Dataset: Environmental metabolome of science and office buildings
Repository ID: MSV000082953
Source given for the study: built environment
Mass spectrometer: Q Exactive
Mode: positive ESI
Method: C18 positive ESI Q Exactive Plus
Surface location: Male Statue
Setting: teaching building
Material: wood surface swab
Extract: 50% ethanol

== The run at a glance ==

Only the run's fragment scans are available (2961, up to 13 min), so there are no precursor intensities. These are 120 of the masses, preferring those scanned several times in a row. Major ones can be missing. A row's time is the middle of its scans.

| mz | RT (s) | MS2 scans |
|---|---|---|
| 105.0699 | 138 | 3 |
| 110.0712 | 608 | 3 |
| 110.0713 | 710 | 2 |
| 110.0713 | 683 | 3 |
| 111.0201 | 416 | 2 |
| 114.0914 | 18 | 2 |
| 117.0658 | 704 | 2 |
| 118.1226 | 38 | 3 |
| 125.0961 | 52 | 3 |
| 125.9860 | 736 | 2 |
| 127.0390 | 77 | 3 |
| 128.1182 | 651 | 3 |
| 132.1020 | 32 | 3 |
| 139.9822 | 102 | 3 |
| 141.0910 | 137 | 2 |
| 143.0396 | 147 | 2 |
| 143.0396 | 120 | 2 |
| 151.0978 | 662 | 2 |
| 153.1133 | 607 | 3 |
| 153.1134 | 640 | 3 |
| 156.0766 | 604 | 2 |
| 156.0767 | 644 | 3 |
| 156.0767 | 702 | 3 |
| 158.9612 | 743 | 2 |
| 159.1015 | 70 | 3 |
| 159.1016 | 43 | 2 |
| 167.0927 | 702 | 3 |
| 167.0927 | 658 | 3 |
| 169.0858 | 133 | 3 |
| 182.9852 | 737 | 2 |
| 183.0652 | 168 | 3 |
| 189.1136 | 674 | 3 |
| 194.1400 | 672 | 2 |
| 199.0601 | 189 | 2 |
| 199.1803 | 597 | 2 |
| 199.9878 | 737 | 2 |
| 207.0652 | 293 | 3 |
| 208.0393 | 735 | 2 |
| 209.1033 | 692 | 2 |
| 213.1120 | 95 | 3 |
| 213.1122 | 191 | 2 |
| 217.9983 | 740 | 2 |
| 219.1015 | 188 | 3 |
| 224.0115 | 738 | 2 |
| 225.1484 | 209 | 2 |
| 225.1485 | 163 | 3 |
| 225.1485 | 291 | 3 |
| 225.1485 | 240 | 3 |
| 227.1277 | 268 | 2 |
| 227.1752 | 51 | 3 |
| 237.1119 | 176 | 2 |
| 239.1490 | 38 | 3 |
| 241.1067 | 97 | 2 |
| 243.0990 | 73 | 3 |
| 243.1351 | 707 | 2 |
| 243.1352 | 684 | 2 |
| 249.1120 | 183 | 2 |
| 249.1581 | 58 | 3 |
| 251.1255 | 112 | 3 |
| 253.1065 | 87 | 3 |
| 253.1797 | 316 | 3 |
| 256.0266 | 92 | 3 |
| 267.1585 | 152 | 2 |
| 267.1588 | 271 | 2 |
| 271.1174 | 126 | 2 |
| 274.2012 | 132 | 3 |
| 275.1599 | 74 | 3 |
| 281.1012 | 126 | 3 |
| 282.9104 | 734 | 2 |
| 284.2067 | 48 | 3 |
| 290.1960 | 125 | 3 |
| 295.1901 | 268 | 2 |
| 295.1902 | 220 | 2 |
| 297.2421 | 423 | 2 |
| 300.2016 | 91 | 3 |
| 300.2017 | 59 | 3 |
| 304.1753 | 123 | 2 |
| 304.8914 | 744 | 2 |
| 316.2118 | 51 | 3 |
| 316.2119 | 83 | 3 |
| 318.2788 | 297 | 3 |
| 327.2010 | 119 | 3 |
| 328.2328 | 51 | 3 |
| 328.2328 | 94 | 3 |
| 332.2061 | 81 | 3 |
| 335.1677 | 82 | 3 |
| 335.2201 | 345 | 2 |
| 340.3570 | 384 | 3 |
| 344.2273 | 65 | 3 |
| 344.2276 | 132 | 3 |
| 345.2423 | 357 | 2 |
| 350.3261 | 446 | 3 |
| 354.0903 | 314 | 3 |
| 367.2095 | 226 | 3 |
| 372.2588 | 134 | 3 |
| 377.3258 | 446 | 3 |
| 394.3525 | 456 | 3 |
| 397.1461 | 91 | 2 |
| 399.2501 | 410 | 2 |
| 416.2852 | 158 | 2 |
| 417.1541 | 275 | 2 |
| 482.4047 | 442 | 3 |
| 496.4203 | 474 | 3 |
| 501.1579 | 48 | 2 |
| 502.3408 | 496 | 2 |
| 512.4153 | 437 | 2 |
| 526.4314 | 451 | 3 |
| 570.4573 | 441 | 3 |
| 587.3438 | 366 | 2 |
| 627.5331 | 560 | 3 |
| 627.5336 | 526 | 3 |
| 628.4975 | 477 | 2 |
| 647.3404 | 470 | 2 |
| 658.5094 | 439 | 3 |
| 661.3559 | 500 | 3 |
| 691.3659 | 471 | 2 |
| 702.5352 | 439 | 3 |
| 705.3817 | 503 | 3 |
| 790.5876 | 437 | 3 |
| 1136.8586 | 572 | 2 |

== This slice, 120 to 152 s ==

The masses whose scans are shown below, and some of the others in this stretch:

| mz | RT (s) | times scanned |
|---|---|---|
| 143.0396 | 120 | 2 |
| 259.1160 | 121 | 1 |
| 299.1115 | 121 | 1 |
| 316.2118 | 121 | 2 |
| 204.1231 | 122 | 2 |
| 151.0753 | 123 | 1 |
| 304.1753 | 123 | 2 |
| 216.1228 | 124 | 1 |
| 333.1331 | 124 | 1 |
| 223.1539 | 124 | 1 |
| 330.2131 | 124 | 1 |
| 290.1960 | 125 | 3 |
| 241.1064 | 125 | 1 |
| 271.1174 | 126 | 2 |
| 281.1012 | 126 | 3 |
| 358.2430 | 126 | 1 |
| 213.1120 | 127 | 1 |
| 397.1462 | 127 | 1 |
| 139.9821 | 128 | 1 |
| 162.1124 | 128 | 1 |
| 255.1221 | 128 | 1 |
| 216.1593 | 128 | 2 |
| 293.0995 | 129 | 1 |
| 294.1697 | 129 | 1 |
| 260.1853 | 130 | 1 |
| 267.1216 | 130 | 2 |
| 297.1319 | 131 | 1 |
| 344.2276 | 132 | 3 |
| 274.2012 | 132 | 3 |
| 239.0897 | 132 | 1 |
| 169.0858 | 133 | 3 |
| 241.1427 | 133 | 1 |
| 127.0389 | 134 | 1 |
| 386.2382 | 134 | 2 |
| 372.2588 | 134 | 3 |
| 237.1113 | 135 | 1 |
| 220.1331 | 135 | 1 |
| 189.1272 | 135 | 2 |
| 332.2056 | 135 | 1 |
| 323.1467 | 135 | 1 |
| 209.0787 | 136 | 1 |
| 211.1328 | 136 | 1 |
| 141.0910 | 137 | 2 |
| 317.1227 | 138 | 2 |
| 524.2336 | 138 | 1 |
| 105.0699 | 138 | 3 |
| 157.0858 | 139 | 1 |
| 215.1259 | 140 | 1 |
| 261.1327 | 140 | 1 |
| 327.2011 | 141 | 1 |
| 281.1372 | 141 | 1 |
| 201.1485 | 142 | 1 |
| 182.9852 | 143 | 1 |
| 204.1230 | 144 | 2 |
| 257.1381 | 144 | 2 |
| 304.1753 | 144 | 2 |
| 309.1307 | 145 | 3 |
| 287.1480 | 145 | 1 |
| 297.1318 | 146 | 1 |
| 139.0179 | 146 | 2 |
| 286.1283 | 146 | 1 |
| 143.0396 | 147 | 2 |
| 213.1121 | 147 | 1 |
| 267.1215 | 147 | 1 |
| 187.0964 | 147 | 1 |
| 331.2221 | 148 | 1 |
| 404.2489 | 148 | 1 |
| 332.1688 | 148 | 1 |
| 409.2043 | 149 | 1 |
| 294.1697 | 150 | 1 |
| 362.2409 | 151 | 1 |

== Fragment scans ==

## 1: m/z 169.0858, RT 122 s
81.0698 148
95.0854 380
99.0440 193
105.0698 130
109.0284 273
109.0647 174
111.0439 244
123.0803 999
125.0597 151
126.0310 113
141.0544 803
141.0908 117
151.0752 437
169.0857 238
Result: Fragment formulas: 151.0752 C9H11O2+, 141.0544 C7H9O3+, 123.0803 C8H11O+, 95.0854 C7H11+. Composition C9H13O3+; not identified further.

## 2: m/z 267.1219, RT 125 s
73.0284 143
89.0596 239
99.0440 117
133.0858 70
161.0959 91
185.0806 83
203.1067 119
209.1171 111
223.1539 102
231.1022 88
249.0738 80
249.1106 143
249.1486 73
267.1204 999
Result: Losses from the precursor: H2O to 249.1106, CH2O2 + H2O to 203.1067. Fragments with one fitting formula: 133.0858 C6H13O3+, 99.0440 C5H7O2+, 89.0596 C4H9O2+, 73.0284 C3H5O2+. Possible markers: 133.0858 (polyethylene glycol unit), 89.0596 (polyethylene glycol unit).

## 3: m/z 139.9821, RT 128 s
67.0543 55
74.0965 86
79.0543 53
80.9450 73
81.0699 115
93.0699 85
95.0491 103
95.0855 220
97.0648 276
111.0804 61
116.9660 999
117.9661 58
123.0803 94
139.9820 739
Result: No confident match or formula.

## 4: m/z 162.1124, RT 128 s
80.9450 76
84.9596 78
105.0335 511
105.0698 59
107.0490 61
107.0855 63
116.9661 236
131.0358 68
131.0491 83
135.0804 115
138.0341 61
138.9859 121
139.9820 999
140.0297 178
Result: Tentative composition C7H16NO3+. Much of the strong signal is not assigned to this ion.

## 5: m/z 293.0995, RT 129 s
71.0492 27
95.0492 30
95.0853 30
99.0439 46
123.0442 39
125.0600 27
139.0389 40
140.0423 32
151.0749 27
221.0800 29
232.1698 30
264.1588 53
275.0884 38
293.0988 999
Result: Tentative composition C13H18NaO6+.

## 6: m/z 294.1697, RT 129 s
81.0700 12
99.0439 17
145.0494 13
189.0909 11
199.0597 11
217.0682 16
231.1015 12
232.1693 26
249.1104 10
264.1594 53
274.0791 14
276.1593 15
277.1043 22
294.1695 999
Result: Composition C16H24NO4+; not identified further.

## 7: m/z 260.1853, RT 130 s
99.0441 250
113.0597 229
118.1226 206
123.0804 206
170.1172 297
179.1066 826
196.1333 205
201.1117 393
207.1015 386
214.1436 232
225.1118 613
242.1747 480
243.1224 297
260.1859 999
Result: Tentative composition C13H26NO4+.

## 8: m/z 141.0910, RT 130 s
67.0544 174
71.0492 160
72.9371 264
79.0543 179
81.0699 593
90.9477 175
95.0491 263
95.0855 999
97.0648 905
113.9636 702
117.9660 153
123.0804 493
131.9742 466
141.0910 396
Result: Likely formula C8H12O2 ([M+H]+, ion C8H13O2+).

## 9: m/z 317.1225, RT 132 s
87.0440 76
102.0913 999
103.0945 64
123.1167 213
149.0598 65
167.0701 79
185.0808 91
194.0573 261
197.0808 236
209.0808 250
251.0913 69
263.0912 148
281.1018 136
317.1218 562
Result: Assigned product ions: 209.0808 C11H13O4+, 197.0808 C10H13O4+. Likely formula C14H20O8 ([M+H]+, ion C14H21O8+).

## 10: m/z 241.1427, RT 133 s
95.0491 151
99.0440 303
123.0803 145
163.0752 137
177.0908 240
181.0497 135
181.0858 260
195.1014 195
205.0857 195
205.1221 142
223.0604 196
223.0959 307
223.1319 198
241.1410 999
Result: Losses from the precursor: H2O to 223.1319, 2 H2O to 205.1221, C2H6O to 195.1014. Fragments with one fitting formula: 123.0803 C8H11O+, 99.0440 C5H7O2+, 95.0491 C6H7O+.

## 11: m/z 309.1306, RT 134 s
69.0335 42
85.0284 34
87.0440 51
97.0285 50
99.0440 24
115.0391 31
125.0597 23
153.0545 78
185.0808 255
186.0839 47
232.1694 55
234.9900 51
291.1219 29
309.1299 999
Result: Assigned product ions: 185.0808 C9H13O4+, 153.0545 C8H9O3+, 97.0285 C5H5O2+, 87.0440 C4H7O2+, 85.0284 C4H5O2+, 69.0335 C4H5O+. Tentative composition C14H22NaO6+.

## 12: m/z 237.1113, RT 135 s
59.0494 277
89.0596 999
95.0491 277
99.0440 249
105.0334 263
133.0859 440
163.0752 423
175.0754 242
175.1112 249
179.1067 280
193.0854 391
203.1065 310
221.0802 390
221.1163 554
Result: Tentative composition C13H17O4+.

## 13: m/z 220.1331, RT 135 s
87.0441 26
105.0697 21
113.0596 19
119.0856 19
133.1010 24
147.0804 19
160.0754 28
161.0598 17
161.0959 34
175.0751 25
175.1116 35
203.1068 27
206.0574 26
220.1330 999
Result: Composition C13H18NO2+; not identified further.

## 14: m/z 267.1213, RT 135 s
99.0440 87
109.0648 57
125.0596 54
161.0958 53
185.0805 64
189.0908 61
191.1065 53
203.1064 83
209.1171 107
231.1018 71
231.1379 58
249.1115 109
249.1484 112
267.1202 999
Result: Tentative composition C12H20NaO5+. A better scan would help confirm this.

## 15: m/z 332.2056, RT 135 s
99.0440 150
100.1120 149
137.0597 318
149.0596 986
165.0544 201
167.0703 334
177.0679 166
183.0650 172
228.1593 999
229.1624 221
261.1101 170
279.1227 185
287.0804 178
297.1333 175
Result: Tentative composition C16H30NO6+. A better scan would help confirm this.

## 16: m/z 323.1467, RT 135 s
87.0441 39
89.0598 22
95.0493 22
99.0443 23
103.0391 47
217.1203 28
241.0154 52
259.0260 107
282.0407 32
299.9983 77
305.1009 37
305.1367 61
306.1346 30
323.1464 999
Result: Losses from the precursor: H2O to 305.1367. Fragments with one fitting formula: 103.0391 C4H7O3+, 99.0443 C5H7O2+, 95.0493 C6H7O+, 89.0598 C4H9O2+, 87.0441 C4H7O2+. Possible markers: 89.0598 (polyethylene glycol unit).

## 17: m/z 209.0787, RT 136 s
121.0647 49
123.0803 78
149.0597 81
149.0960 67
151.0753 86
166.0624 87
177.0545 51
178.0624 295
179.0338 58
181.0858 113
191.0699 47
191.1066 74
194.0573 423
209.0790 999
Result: Fragments with one fitting formula: 123.0803 C8H11O+.

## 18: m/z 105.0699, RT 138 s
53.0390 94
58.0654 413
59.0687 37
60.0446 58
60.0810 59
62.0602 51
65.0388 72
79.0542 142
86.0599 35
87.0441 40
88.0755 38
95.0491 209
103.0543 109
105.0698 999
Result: Composition C8H9+; not identified further.

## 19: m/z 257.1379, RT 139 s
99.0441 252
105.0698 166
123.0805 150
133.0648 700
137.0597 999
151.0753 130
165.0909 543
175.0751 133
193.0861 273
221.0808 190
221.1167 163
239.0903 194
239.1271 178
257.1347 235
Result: Likely formula C13H20O5 ([M+H]+, ion C13H21O5+).
Ranked candidates for C13H20O5 [M+H]+:
  2-[4-(3-Hydroxypropyl)-2-methoxyphenoxy]-1,3-propanediol, COc1cc(CCCO)ccc1OC(CO)CO: 0.17
  not listed: 0.83

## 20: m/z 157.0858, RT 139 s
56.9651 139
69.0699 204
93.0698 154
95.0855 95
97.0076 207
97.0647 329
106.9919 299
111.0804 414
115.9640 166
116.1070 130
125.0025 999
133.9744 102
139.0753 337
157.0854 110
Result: Assigned product ions: 139.0753 C8H11O2+, 111.0804 C7H11O+. Likely formula C8H12O3 ([M+H]+, ion C8H13O3+). Much of the strong signal is not assigned to this ion.

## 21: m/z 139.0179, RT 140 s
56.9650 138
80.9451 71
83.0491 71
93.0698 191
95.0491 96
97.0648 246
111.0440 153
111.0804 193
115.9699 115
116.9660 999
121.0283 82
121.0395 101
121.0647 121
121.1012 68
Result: No annotation.

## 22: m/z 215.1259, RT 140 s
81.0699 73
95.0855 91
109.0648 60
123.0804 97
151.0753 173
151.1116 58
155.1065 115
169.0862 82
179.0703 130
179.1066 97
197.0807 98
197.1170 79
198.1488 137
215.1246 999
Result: Fragments with one fitting formula: 169.0862 C9H13O3+, 155.1065 C9H15O2+, 123.0804 C8H11O+, 95.0855 C7H11+, 81.0699 C6H9+.

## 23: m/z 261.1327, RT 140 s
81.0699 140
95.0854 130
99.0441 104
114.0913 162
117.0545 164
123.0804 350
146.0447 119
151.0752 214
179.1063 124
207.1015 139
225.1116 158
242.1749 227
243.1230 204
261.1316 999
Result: Composition C12H21O6+; not identified further. A better scan would help confirm this.

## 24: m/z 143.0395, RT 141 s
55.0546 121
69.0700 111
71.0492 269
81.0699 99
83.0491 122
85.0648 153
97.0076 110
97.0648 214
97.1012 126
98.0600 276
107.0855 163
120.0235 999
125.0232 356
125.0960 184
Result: Fragments with one fitting formula: 98.0600 C5H8NO+, 97.0648 C6H9O+, 83.0491 C5H7O+, 71.0492 C4H7O+, 69.0700 C5H9+.

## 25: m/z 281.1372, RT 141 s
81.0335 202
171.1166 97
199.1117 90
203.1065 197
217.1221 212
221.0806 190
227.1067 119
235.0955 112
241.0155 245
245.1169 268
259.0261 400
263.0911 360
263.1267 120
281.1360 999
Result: Losses from the precursor: H2O to 263.1267, 2 H2O to 245.1169, 3 H2O to 227.1067, CH2O2 + H2O to 217.1221. Fragments with one fitting formula: 171.1166 C13H15+, 81.0335 C5H5O+.

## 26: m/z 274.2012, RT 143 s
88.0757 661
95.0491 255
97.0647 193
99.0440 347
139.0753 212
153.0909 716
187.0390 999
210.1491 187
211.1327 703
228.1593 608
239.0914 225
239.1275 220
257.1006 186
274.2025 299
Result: Tentative composition C14H28NO4+.

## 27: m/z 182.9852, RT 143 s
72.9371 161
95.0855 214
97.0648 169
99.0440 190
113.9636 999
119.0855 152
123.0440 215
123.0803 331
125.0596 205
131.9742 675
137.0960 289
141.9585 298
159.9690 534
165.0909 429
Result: Reads as iron adduct ion (FeC5H7N2O2+).

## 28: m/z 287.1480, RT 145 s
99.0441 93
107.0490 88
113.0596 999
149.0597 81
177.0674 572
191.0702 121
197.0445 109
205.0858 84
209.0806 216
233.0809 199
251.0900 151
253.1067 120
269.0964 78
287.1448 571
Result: Fragments with one fitting formula: 113.0596 C6H9O2+, 107.0490 C7H7O+, 99.0441 C5H7O2+.

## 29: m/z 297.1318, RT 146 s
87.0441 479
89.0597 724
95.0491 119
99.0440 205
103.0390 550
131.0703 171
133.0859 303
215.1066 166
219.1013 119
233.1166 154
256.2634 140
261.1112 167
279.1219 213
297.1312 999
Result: Tentative composition C13H22NaO6+. Another ion of the same compound would help confirm this.

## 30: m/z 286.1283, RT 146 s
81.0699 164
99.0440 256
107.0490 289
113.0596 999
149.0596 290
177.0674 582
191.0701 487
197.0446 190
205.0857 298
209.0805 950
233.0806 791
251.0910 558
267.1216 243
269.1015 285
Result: Composition C13H20NO6+; not identified further.

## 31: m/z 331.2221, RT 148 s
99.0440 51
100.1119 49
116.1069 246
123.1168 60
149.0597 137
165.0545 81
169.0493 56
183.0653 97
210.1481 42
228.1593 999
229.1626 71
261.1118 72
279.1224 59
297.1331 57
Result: Candidate ion formulas, none certain: C16H31N2O5+ 0.16. Fragments with one fitting formula: 123.1168 C9H15+, 116.1069 C6H14NO+, 99.0440 C5H7O2+.

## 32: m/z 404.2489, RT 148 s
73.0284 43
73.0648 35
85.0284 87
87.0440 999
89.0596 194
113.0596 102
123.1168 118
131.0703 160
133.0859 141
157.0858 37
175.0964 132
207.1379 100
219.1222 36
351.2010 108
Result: Composition C16H38NO10+; not identified further. Another ion of the same compound would help confirm this.

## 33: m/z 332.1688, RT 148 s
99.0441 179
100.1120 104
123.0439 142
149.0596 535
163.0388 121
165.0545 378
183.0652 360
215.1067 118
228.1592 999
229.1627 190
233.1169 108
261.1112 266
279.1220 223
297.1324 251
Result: Losses from the precursor: H2O + NH3 to 297.1324. Fragments with one fitting formula: 123.0439 C7H7O2+, 100.1120 C6H14N+, 99.0441 C5H7O2+.

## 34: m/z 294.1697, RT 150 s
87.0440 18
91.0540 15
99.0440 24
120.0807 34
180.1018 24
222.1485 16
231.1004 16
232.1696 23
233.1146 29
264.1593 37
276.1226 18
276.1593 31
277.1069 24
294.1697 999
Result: Fragment formulas: 264.1593 C15H22NO3+, 120.0807 C8H10N+. Composition C16H24NO4+; not identified further.

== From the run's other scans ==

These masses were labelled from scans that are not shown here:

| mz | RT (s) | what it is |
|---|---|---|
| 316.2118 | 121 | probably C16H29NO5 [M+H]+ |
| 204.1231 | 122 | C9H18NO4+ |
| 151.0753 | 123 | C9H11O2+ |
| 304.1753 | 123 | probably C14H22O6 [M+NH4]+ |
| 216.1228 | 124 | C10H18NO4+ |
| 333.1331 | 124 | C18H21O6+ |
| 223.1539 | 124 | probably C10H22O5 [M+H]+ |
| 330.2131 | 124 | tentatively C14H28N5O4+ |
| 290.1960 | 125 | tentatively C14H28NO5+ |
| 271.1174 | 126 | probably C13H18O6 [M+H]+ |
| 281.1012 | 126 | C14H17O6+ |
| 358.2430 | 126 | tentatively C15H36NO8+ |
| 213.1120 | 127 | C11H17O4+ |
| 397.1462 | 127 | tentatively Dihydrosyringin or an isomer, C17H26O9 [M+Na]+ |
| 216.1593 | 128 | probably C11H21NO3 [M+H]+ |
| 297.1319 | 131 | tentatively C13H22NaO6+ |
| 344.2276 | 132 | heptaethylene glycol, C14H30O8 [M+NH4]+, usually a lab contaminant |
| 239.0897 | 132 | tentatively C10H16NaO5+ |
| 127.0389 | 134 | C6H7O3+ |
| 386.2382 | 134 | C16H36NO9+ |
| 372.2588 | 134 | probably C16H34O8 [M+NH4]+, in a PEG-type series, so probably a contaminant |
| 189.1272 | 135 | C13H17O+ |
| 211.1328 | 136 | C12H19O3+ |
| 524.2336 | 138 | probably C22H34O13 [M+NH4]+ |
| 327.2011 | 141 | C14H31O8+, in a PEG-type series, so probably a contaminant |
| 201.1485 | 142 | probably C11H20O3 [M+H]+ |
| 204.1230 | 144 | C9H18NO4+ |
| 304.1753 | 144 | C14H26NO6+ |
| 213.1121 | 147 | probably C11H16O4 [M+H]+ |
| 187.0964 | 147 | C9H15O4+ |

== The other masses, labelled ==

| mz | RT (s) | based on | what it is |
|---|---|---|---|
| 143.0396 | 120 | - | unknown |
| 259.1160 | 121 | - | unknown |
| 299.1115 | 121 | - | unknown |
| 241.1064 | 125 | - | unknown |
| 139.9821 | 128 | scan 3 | unknown |
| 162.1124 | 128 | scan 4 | tentatively C7H16NO3+ (the spectrum may be mixed) |
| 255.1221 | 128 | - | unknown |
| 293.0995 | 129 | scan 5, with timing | probably [M+Na]+ of the molecule that gives 271.1174 (C13H18O6) |
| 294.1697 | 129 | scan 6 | C16H24NO4+ |
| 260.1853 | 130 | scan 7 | tentatively C13H26NO4+ |
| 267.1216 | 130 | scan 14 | tentatively C12H20NaO5+ |
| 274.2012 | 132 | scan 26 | tentatively C14H28NO4+ |
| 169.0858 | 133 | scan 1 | C9H13O3+ |
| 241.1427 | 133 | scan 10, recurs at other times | unknown (perhaps background, or a peak's tail) |
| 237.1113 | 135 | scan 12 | tentatively C13H17O4+ |
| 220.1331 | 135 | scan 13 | C13H18NO2+ |
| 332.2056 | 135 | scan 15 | tentatively C16H30NO6+ |
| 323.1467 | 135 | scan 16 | unknown |
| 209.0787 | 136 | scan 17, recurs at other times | unknown (perhaps background, or a peak's tail) |
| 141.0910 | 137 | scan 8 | probably C8H12O2 [M+H]+ |
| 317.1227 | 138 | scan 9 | probably C14H20O8 [M+H]+ |
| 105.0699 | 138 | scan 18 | probably C8H9+ |
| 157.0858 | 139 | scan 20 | probably C8H12O3 [M+H]+ (the spectrum may be mixed) |
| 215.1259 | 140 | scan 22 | unknown |
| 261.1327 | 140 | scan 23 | probably C12H21O6+ |
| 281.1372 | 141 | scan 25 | unknown |
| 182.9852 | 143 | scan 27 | probably an iron adduct ion |
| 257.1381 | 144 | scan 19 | probably C13H20O5 [M+H]+ |
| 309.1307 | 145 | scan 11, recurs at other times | tentatively C14H22NaO6+ (perhaps background, or a peak's tail) |
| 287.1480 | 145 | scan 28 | unknown |
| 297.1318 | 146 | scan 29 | tentatively C13H22NaO6+ |
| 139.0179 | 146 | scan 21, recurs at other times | unknown (perhaps background, or a peak's tail) |
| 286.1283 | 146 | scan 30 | C13H20NO6+ |
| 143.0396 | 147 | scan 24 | unknown |
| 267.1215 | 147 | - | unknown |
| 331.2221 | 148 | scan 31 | unknown |
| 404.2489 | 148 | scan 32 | probably C16H38NO10+, in a PEG-type series, so probably a contaminant |
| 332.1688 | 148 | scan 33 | unknown |
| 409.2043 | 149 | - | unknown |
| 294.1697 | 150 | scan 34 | C16H24NO4+ |
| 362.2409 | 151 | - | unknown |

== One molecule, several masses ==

- At 126 s, 2 masses probably come from one molecule, C13H18O6: 271.1174 [M+H]+ and 293.0995 [M+Na]+.